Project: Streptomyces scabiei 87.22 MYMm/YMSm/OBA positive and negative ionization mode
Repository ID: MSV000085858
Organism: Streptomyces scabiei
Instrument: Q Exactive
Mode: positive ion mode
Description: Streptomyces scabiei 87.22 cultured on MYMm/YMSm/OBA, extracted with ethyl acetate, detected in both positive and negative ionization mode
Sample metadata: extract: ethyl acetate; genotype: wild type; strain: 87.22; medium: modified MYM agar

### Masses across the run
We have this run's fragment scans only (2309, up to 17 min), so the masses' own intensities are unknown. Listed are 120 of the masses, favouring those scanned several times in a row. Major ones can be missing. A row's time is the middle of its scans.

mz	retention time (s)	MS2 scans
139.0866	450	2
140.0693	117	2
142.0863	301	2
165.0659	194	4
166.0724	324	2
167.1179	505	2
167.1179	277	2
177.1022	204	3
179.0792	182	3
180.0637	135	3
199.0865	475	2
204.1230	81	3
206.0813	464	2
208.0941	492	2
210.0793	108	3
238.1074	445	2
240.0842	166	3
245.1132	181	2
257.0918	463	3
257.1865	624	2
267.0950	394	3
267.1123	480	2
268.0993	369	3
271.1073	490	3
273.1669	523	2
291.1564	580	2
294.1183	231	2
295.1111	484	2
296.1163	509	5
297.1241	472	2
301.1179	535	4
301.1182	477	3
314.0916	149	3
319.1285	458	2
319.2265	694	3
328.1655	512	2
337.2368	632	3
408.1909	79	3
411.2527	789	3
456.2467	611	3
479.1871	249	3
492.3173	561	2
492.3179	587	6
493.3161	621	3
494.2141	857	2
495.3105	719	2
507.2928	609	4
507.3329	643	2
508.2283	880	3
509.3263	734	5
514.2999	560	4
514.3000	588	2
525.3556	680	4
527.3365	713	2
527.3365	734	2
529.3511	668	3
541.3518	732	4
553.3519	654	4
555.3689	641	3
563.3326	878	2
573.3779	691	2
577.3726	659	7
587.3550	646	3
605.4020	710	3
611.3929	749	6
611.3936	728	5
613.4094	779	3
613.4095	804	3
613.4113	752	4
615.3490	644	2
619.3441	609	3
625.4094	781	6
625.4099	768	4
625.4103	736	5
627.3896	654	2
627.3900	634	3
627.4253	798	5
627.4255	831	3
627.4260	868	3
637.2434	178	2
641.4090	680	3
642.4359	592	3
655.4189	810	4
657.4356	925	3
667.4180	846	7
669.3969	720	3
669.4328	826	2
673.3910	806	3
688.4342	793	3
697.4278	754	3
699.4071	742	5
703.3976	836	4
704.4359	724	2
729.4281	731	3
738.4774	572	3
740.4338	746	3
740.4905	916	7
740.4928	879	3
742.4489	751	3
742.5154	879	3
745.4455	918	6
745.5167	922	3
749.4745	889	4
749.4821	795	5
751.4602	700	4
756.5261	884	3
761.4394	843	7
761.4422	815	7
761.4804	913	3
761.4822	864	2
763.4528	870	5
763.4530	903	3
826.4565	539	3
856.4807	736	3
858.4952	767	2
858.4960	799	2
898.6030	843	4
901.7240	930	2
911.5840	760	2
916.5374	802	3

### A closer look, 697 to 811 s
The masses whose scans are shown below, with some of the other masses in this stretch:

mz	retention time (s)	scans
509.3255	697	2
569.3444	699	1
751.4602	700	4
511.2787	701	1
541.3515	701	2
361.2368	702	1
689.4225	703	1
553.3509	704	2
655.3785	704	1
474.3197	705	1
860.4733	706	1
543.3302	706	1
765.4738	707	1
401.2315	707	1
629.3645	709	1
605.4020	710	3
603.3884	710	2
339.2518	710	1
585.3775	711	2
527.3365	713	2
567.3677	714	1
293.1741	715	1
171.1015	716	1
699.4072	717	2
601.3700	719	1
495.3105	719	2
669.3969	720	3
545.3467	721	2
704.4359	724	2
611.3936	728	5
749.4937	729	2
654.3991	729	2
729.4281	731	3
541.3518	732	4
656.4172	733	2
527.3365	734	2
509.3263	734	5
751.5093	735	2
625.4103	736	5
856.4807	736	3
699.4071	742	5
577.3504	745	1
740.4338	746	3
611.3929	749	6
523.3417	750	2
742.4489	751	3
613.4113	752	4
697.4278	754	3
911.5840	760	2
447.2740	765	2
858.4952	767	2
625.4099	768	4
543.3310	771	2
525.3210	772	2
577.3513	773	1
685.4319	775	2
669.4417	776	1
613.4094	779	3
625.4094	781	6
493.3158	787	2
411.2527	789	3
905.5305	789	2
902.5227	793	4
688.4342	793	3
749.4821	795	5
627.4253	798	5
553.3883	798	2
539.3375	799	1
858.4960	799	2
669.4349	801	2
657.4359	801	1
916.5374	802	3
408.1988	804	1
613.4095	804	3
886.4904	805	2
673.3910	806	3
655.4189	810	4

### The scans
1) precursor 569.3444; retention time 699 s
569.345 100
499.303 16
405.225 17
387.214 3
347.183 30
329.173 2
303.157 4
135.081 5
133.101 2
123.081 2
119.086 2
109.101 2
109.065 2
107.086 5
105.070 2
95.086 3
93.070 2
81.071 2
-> Likely formula C32H50O7 ([M+Na]+, ion C32H50NaO7+). Confidence 0.85.
Fragment ions:
569.345 = precursor
499.303 = C28H44NaO6+ (loss of C4H6O)
405.225 = C21H34NaO6+
387.214 = C21H32NaO5+
347.183 = C18H28NaO5+
329.173 = C18H26NaO4+
303.157 = C16H24NaO4+
135.081 = C9H11O+
133.101 = C10H13+
123.081 = C8H11O+
119.086 = C9H11+
109.101 = C8H13+
109.065 = C7H9O+
107.086 = C8H11+
105.070 = C8H9+
95.086 = C7H11+
93.070 = C7H9+
81.071 = C6H9+

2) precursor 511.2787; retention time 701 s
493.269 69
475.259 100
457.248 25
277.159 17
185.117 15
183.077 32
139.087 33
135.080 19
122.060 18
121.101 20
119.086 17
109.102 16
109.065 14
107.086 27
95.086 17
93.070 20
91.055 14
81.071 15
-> Ion formula probably C29H39N2O6+. This scan alone may not settle the call. Confidence 0.73.
Fragment ions:
493.269 = C29H37N2O5+ (loss of H2O)
475.259 = C29H35N2O4+ (loss of 2 H2O)
457.248 = C26H35NO6+•
277.159 = C20H21O+
185.117 = C10H17O3+
183.077 = C8H11N2O3+
139.087 = C7H11N2O+
135.080 = C9H11O+
122.060 = C7H8NO+
121.101 = C9H13+
119.086 = C9H11+
109.102 = C8H13+
109.065 = C7H9O+
107.086 = C8H11+
95.086 = C7H11+
93.070 = C7H9+
91.055 = C7H7+
81.071 = C6H9+

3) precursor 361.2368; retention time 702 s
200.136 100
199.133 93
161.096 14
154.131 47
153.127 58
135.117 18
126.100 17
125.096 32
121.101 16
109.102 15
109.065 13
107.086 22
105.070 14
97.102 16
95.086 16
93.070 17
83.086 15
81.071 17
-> Fragments with one fitting formula: 161.096 C11H13O+, 153.127 C10H17O+, 135.117 C10H15+, 125.096 C8H13O+, 121.101 C9H13+, 109.102 C8H13+, 109.065 C7H9O+, 107.086 C8H11+, 105.070 C8H9+, 97.102 C7H13+, 95.086 C7H11+, 93.070 C7H9+, 83.086 C6H11+.

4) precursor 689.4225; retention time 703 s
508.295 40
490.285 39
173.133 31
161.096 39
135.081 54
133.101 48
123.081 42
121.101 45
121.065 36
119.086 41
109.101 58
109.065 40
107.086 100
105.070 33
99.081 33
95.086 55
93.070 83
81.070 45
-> Fragments with one fitting formula: 173.133 C13H17+, 161.096 C11H13O+, 135.081 C9H11O+, 133.101 C10H13+, 123.081 C8H11O+, 121.101 C9H13+, 121.065 C8H9O+, 119.086 C9H11+, 109.101 C8H13+, 109.065 C7H9O+, 107.086 C8H11+, 105.070 C8H9+, 99.081 C6H11O+, 95.086 C7H11+, 93.070 C7H9+, 81.070 C6H9+. Tentative formulas, best first: C34H61N2O12+ 0.10.

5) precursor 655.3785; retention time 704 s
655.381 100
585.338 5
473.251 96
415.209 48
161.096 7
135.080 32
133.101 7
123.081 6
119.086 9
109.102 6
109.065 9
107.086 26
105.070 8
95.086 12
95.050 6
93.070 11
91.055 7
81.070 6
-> Fragments with one fitting formula: 161.096 C11H13O+, 135.080 C9H11O+, 133.101 C10H13+, 123.081 C8H11O+, 119.086 C9H11+, 109.102 C8H13+, 109.065 C7H9O+, 107.086 C8H11+, 105.070 C8H9+, 95.086 C7H11+, 95.050 C6H7O+, 93.070 C7H9+, 91.055 C7H7+, 81.070 C6H9+.

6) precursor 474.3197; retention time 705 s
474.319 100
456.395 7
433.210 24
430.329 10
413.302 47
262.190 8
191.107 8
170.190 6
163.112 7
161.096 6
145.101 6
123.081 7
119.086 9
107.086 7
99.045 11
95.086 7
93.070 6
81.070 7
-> Fragments with one fitting formula: 170.190 C11H24N+, 163.112 C11H15O+, 161.096 C11H13O+, 145.101 C11H13+, 123.081 C8H11O+, 119.086 C9H11+, 107.086 C8H11+, 99.045 C5H7O2+, 95.086 C7H11+, 93.070 C7H9+, 81.070 C6H9+.

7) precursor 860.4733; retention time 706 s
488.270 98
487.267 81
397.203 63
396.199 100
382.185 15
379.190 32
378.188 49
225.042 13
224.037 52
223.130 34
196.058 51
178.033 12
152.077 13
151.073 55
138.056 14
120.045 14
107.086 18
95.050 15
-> Likely formula C44H71NO14 ([M+Na]+, ion C44H71NNaO14+). Confidence 0.96. Class: Macrolides and analogues.
Fragment ions:
488.270 = C20H42NO12+
487.267 = C26H40NaO7+
397.203 = C27H27NO2+•
396.199 = C18H31NNaO7+
382.185 = C17H29NNaO7+
379.190 = C24H27O4+
378.188 = C18H29NNaO6+
224.037 = C4H11NNaO8+
223.130 = C11H20NaO3+
196.058 = C7H11NNaO4+
178.033 = C3H9NNaO6+
151.073 = C7H12NaO2+
138.056 = C7H8NO2+
120.045 = C7H6NO+
107.086 = C8H11+
95.050 = C6H7O+
Candidates for C44H71NO14 [M+Na]+, with the chance of each:
Concanamycin E, CC=CC1OC(O)(C(C)C(O)C(C)C2OC(=O)C(OC)=CC(C)=CC(C)C(O)CC(O)C(C)CC(C)=CC=CC2OC)CC(OC2CC(O)C(OC(N)=O)C(C)O2)C1C: 0.27
CC=CC1OC(O)(C(C)C(O)C(C)C2OC(=O)C(OC)=CC(C)=CC(C)C(O)C(C)C(O)C(C)CC(C)=CC=CC2O)CC(OC2CC(O)C(OC(N)=O)C(C)O2)C1C: 0.10
CC=CC1OC(O)(C(C)C(O)C(C)C2OC(=O)C(O)=CC(C)=CC(C)C(O)C(C)C(O)C(C)CC(C)=CC=CC2OC)CC(OC2CC(O)C(OC(N)=O)C(C)O2)C1C: 0.03
none of these: 0.60

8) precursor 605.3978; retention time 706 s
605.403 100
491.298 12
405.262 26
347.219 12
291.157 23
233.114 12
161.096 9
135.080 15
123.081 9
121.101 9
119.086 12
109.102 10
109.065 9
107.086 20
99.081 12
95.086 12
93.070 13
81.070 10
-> Fragments with one fitting formula: 135.080 C9H11O+, 123.081 C8H11O+, 121.101 C9H13+, 119.086 C9H11+, 109.102 C8H13+, 109.065 C7H9O+, 107.086 C8H11+, 99.081 C6H11O+, 95.086 C7H11+, 93.070 C7H9+, 81.070 C6H9+.

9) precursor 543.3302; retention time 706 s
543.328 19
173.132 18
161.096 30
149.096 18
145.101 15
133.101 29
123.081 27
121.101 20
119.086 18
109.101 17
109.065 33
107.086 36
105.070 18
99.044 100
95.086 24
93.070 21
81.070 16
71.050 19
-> Ion formula probably C32H47O7+. The call may need more than this one scan. Confidence 0.53.
Fragment ions:
543.328 = precursor
173.132 = C13H17+
161.096 = C11H13O+
149.096 = C10H13O+
145.101 = C11H13+
133.101 = C10H13+
123.081 = C8H11O+
121.101 = C9H13+
119.086 = C9H11+
109.101 = C8H13+
109.065 = C7H9O+
107.086 = C8H11+
105.070 = C8H9+
99.044 = C5H7O2+
95.086 = C7H11+
93.070 = C7H9+
81.070 = C6H9+
71.050 = C4H7O+

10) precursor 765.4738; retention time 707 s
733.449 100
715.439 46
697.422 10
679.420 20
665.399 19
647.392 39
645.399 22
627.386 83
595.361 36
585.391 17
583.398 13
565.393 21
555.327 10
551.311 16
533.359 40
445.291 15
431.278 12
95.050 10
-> Precursor loses CH4O to 733.449. Fragments with one fitting formula: 95.050 C6H7O+.

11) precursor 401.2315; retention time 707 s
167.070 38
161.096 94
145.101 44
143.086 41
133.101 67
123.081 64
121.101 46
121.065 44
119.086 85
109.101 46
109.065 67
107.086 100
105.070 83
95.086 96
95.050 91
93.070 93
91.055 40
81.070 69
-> Tentative formulas, best first: C24H33O5+ 0.74. If C24H33O5+: fragment formulas: 167.070 C9H11O3+, 161.096 C11H13O+, 145.101 C11H13+, 143.086 C11H11+, 133.101 C10H13+, 123.081 C8H11O+, 121.101 C9H13+, 121.065 C8H9O+, 119.086 C9H11+, 109.101 C8H13+, 109.065 C7H9O+, 107.086 C8H11+, 105.070 C8H9+, 95.086 C7H11+, 95.050 C6H7O+, 93.070 C7H9+, 91.055 C7H7+, 81.070 C6H9+.

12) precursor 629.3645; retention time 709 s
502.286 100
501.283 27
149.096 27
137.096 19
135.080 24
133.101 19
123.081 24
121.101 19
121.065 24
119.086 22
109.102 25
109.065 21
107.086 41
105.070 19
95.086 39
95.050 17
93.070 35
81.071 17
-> Fragments with one fitting formula: 149.096 C10H13O+, 137.096 C9H13O+, 135.080 C9H11O+, 133.101 C10H13+, 123.081 C8H11O+, 121.101 C9H13+, 121.065 C8H9O+, 119.086 C9H11+, 109.102 C8H13+, 109.065 C7H9O+, 107.086 C8H11+, 105.070 C8H9+, 95.086 C7H11+, 95.050 C6H7O+, 93.070 C7H9+.

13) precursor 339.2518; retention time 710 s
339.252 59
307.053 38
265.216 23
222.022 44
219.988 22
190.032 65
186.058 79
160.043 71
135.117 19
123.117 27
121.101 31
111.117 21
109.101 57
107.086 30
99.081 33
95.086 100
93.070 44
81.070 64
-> Ion formula probably C20H35O4+. Another ion of the same compound would help confirm this. Confidence 0.52.
Fragment ions:
339.252 = precursor
265.216 = C17H29O2+ (loss of C3H6O2)
135.117 = C10H15+
123.117 = C9H15+
121.101 = C9H13+
111.117 = C8H15+
109.101 = C8H13+
107.086 = C8H11+
99.081 = C6H11O+
95.086 = C7H11+
93.070 = C7H9+
81.070 = C6H9+

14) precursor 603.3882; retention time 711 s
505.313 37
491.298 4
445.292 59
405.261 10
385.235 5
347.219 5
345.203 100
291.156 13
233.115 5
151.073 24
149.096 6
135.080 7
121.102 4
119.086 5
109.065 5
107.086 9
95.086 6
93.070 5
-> Ion formula probably C35H55O8+. Another ion of the same compound would help confirm this.

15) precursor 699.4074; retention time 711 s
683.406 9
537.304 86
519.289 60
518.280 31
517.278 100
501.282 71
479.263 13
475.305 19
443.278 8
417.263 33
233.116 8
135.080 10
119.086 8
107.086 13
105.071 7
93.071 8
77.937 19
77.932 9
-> Fragments with one fitting formula: 135.080 C9H11O+, 107.086 C8H11+.

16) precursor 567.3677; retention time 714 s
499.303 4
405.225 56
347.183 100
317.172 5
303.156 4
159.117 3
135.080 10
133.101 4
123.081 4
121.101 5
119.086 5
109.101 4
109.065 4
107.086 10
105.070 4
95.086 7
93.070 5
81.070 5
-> Ion formula C35H51O6+; adduct and structure open. Another ion of the same compound would help confirm this.

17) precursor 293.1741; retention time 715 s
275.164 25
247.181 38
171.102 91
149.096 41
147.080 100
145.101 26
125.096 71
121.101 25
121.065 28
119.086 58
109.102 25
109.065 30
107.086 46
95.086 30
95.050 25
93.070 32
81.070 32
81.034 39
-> Ion formula probably C17H25O4+. Confidence 0.77.
Fragment ions:
275.164 = C17H23O3+ (loss of H2O)
171.102 = C9H15O3+
149.096 = C10H13O+
147.080 = C10H11O+
145.101 = C11H13+
125.096 = C8H13O+
121.101 = C9H13+
121.065 = C8H9O+
119.086 = C9H11+
109.102 = C8H13+
109.065 = C7H9O+
107.086 = C8H11+
95.086 = C7H11+
95.050 = C6H7O+
93.070 = C7H9+
81.070 = C6H9+
81.034 = C5H5O+

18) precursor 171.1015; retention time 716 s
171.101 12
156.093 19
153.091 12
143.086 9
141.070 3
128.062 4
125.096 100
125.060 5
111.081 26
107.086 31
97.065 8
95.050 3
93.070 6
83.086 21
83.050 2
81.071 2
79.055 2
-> Ion formula probably C9H15O3+. The call may need more than this one scan. Confidence 0.59.
Fragment ions:
171.101 = precursor
153.091 = C9H13O2+ (loss of H2O)
125.096 = C8H13O+ (loss of CH2O2)
125.060 = C7H9O2+ (loss of C2H6O)
111.081 = C7H11O+ (loss of C2H4O2)
107.086 = C8H11+ (loss of CH2O2 + H2O)
97.065 = C6H9O+ (loss of C3H6O2)
93.070 = C7H9+ (loss of C2H6O3)
83.086 = C6H11+ (loss of C3H4O3)

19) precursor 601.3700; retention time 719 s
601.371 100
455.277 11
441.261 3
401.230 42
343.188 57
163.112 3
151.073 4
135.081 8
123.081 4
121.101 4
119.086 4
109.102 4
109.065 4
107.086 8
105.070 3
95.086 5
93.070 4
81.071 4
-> Fragments with one fitting formula: 163.112 C11H15O+, 135.081 C9H11O+, 123.081 C8H11O+, 121.101 C9H13+, 119.086 C9H11+, 109.102 C8H13+, 109.065 C7H9O+, 107.086 C8H11+, 105.070 C8H9+, 95.086 C7H11+, 93.070 C7H9+. Tentative formulas, best first: C33H54NaO8+ 0.16; C30H53N2O10+ 0.11.

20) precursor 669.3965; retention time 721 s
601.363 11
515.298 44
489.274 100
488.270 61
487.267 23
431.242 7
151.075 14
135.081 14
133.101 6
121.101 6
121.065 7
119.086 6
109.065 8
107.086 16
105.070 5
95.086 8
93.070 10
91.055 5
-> Fragments with one fitting formula: 135.081 C9H11O+, 133.101 C10H13+, 121.101 C9H13+, 121.065 C8H9O+, 119.086 C9H11+, 109.065 C7H9O+, 107.086 C8H11+, 105.070 C8H9+, 95.086 C7H11+, 93.070 C7H9+, 91.055 C7H7+.

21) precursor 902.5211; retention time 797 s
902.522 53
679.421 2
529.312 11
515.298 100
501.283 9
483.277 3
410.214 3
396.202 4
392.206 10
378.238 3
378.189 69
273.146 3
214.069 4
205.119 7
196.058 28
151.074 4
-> Likely formula C47H77NO14 ([M+Na]+, ion C47H77NNaO14+). Confidence 0.74.
Fragment ions:
902.522 = precursor
515.298 = C28H44NaO7+
501.283 = C27H42NaO7+
396.202 = C20H30NO7+
392.206 = C19H31NNaO6+
378.189 = C18H29NNaO6+
214.069 = C7H13NNaO5+
196.058 = C7H11NNaO4+
151.074 = C7H12NaO2+

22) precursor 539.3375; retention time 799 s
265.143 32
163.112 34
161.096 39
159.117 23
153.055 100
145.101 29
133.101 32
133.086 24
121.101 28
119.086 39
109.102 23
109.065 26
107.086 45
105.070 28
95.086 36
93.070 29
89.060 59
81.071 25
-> Fragments with one fitting formula: 163.112 C11H15O+, 159.117 C12H15+, 153.055 C8H9O3+, 145.101 C11H13+, 133.101 C10H13+, 133.086 C6H13O3+, 121.101 C9H13+, 119.086 C9H11+, 109.102 C8H13+, 109.065 C7H9O+, 107.086 C8H11+, 105.070 C8H9+, 93.070 C7H9+, 89.060 C4H9O2+. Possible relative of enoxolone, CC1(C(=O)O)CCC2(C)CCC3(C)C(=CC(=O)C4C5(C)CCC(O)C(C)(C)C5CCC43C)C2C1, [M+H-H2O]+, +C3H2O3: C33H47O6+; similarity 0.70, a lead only.

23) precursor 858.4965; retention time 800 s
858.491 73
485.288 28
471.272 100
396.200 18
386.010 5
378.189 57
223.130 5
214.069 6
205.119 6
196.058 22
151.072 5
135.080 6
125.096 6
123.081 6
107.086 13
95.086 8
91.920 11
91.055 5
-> Fragments with one fitting formula: 135.080 C9H11O+, 125.096 C8H13O+, 123.081 C8H11O+, 107.086 C8H11+, 95.086 C7H11+.

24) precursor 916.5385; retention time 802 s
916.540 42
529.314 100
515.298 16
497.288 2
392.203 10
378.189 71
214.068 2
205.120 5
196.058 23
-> Ion formula probably C48H79NNaO14+. Confidence 0.65.
Fragment ions:
916.540 = precursor
529.314 = C29H46NaO7+
515.298 = C28H44NaO7+
378.189 = C18H29NNaO6+
205.120 = C11H18NaO2+
196.058 = C7H11NNaO4+

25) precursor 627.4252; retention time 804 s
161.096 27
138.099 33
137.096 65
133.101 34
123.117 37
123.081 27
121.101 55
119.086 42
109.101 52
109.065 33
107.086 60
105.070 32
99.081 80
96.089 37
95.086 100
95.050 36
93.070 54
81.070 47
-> Tentative formulas, best first: C38H59O7+ 0.71. Top candidate: [M+H]+ of C38H58O7. If C38H59O7+: fragment formulas: 161.096 C11H13O+, 137.096 C9H13O+, 133.101 C10H13+, 123.117 C9H15+, 123.081 C8H11O+, 121.101 C9H13+, 119.086 C9H11+, 109.101 C8H13+, 109.065 C7H9O+, 107.086 C8H11+, 105.070 C8H9+, 99.081 C6H11O+, 95.086 C7H11+, 95.050 C6H7O+, 93.070 C7H9+, 81.070 C6H9+. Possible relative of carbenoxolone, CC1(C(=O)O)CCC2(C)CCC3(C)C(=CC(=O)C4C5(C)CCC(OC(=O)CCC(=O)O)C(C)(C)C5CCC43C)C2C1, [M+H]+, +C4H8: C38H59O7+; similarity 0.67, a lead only.

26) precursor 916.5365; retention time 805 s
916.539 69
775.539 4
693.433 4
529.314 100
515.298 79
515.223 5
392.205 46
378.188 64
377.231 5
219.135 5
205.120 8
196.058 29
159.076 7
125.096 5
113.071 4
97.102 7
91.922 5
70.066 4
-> Ion formula probably C48H79NNaO14+. Confidence 0.65.
Fragment ions:
916.539 = precursor
693.433 = C40H62NaO8+
529.314 = C29H46NaO7+
515.298 = C28H44NaO7+
392.205 = C19H31NNaO6+
378.188 = C18H29NNaO6+
377.231 = C20H34NaO5+
205.120 = C11H18NaO2+
196.058 = C7H11NNaO4+
125.096 = C8H13O+
97.102 = C7H13+

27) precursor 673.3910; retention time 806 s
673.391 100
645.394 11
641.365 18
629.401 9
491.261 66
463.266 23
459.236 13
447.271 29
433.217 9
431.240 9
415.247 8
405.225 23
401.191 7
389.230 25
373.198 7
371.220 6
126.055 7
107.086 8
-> Precursor loses CH4O to 641.365. Fragments with one fitting formula: 126.055 C6H8NO2+, 107.086 C8H11+.

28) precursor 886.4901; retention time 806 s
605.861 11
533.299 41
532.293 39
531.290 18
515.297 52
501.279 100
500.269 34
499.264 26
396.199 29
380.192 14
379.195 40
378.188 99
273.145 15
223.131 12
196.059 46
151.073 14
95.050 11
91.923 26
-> Ion formula probably C46H73NNaO14+. Confidence 0.70.
Fragment ions:
533.299 = C29H43NO8+•
515.297 = C28H44NaO7+
396.199 = C18H31NNaO7+
379.195 = C15H32NaO9+
378.188 = C18H29NNaO6+
223.131 = C11H20NaO3+
196.059 = C7H11NNaO4+
151.073 = C7H12NaO2+
95.050 = C6H7O+
Candidates for C46H73NO14 [M+Na]+, with the chance of each:
CC=CC1OC(O)(C(C)C(O)C(C)C2OC(=O)C(OC)=CC(C)=CC(C)C(O)C(CC)C(=O)C(C)CC(C)=CC=CC2OC)CC(OC2CC(O)C(OC(N)=O)C(C)O2)C1C (in silico): 0.15
none of these: 0.85

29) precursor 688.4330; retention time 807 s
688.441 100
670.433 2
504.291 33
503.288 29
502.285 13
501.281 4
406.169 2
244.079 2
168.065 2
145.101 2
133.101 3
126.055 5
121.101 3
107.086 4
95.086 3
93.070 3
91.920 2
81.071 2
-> Fragments with one fitting formula: 168.065 C8H10NO3+, 145.101 C11H13+, 133.101 C10H13+, 126.055 C6H8NO2+, 121.101 C9H13+, 107.086 C8H11+, 95.086 C7H11+, 93.070 C7H9+.

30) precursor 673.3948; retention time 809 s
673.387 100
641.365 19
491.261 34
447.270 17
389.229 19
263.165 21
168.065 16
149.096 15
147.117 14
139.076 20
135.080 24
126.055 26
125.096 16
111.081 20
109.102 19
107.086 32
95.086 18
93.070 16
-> Fragments with one fitting formula: 168.065 C8H10NO3+, 149.096 C10H13O+, 147.117 C11H15+, 139.076 C8H11O2+, 135.080 C9H11O+, 126.055 C6H8NO2+, 125.096 C8H13O+, 111.081 C7H11O+, 109.102 C8H13+, 107.086 C8H11+, 95.086 C7H11+, 93.070 C7H9+.

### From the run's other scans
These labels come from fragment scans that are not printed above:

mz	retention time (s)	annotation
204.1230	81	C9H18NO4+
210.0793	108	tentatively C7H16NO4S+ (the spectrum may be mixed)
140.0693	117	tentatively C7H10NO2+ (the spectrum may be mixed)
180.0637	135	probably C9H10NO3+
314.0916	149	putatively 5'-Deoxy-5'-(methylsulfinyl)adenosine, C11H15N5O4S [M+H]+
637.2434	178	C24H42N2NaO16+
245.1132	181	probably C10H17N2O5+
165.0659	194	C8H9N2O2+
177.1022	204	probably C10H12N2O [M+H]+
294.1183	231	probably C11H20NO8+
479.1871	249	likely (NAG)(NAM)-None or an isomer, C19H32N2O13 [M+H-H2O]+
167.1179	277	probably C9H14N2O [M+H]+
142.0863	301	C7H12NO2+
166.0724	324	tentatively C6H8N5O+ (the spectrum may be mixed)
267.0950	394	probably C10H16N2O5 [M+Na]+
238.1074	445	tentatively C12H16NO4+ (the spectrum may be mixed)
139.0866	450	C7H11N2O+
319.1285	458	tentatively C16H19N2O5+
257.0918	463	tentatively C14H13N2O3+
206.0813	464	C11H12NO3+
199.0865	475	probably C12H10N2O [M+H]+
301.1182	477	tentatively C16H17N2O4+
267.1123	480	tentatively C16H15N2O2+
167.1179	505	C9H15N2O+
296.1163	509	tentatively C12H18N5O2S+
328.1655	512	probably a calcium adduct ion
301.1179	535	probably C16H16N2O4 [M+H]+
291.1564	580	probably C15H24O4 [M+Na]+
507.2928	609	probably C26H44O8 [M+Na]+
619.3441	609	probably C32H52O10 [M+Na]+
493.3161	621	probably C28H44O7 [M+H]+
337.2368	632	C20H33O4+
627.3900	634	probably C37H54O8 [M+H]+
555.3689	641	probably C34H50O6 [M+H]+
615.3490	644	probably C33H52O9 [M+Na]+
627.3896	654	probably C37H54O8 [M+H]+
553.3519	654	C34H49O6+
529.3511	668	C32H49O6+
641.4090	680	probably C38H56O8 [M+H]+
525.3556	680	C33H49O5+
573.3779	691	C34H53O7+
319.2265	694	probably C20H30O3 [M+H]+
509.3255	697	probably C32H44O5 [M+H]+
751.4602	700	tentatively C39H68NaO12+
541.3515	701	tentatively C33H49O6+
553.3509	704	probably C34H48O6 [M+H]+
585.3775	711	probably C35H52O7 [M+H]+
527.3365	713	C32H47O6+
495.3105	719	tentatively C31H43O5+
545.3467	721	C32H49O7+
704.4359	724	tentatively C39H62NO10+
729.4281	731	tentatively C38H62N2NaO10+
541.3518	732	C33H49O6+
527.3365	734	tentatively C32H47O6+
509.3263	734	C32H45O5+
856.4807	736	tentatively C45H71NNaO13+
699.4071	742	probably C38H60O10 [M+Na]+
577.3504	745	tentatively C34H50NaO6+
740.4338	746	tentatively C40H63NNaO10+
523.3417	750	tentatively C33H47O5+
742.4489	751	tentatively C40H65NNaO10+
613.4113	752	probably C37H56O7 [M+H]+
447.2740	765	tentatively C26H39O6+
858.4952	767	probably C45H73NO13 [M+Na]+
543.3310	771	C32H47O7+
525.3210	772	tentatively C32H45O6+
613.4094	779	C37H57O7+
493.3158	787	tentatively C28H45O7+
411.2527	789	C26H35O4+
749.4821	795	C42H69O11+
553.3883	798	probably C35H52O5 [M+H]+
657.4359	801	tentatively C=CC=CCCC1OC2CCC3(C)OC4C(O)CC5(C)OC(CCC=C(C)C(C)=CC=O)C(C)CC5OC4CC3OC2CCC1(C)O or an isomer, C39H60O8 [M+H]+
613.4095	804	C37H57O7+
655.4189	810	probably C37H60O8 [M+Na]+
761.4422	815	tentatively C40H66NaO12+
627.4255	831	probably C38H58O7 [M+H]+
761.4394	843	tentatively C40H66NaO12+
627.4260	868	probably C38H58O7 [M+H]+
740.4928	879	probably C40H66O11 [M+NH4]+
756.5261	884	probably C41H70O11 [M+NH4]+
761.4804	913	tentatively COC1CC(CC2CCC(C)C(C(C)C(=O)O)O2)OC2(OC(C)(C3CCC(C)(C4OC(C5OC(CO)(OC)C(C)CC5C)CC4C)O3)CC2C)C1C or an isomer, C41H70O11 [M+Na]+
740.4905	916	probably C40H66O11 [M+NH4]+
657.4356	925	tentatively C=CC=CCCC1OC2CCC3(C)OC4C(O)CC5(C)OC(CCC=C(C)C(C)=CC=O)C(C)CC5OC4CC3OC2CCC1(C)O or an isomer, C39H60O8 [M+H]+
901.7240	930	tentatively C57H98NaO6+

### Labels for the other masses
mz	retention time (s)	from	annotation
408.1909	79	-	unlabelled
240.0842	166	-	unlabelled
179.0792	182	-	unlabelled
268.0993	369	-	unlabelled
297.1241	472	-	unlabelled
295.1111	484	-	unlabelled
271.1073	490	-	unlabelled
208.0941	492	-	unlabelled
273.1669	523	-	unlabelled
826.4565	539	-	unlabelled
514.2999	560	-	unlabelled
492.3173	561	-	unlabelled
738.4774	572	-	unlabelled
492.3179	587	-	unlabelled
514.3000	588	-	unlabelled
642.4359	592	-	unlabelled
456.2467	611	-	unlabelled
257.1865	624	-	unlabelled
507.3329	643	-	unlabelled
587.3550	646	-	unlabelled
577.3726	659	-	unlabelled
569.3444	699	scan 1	probably C32H50O7 [M+Na]+
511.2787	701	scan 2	tentatively C29H39N2O6+
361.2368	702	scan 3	unlabelled
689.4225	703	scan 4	unlabelled
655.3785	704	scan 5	unlabelled
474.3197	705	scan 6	unlabelled
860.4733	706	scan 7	probably C44H71NO14 [M+Na]+
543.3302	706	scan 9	tentatively C32H47O7+
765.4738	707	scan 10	unlabelled
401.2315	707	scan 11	unlabelled
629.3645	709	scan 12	unlabelled
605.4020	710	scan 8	unlabelled
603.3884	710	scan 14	tentatively C35H55O8+
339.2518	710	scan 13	tentatively C20H35O4+
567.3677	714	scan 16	probably C35H51O6+
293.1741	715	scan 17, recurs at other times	tentatively C17H25O4+ (perhaps background, or a peak's tail)
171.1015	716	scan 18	tentatively C9H15O3+
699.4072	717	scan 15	unlabelled
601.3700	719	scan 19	unlabelled
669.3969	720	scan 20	unlabelled
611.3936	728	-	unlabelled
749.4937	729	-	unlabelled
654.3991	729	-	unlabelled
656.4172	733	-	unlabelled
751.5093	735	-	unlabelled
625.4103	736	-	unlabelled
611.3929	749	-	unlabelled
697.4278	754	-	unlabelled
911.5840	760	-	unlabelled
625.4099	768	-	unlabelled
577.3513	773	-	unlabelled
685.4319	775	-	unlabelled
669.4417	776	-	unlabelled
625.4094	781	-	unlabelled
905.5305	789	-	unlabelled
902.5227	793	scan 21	probably C47H77NO14 [M+Na]+
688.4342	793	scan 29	unlabelled
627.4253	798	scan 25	unlabelled
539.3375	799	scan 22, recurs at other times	unlabelled (perhaps background, or a peak's tail)
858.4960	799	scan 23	unlabelled
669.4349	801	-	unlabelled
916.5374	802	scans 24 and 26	tentatively C48H79NNaO14+
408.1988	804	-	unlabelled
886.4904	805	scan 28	tentatively C46H73NNaO14+
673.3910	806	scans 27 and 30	unlabelled
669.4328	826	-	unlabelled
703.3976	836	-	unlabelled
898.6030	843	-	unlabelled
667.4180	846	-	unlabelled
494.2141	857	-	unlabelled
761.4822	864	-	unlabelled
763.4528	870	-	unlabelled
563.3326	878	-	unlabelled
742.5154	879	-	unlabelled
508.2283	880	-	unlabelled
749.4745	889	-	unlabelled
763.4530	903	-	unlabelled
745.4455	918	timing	probably [M+Na]+ of the molecule that gives 740.4905 (C40H66O11)
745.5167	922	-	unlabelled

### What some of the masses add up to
- At 916 s, 2 masses probably come from one molecule, C40H66O11: 740.4905 [M+NH4]+ and 745.4455 [M+Na]+.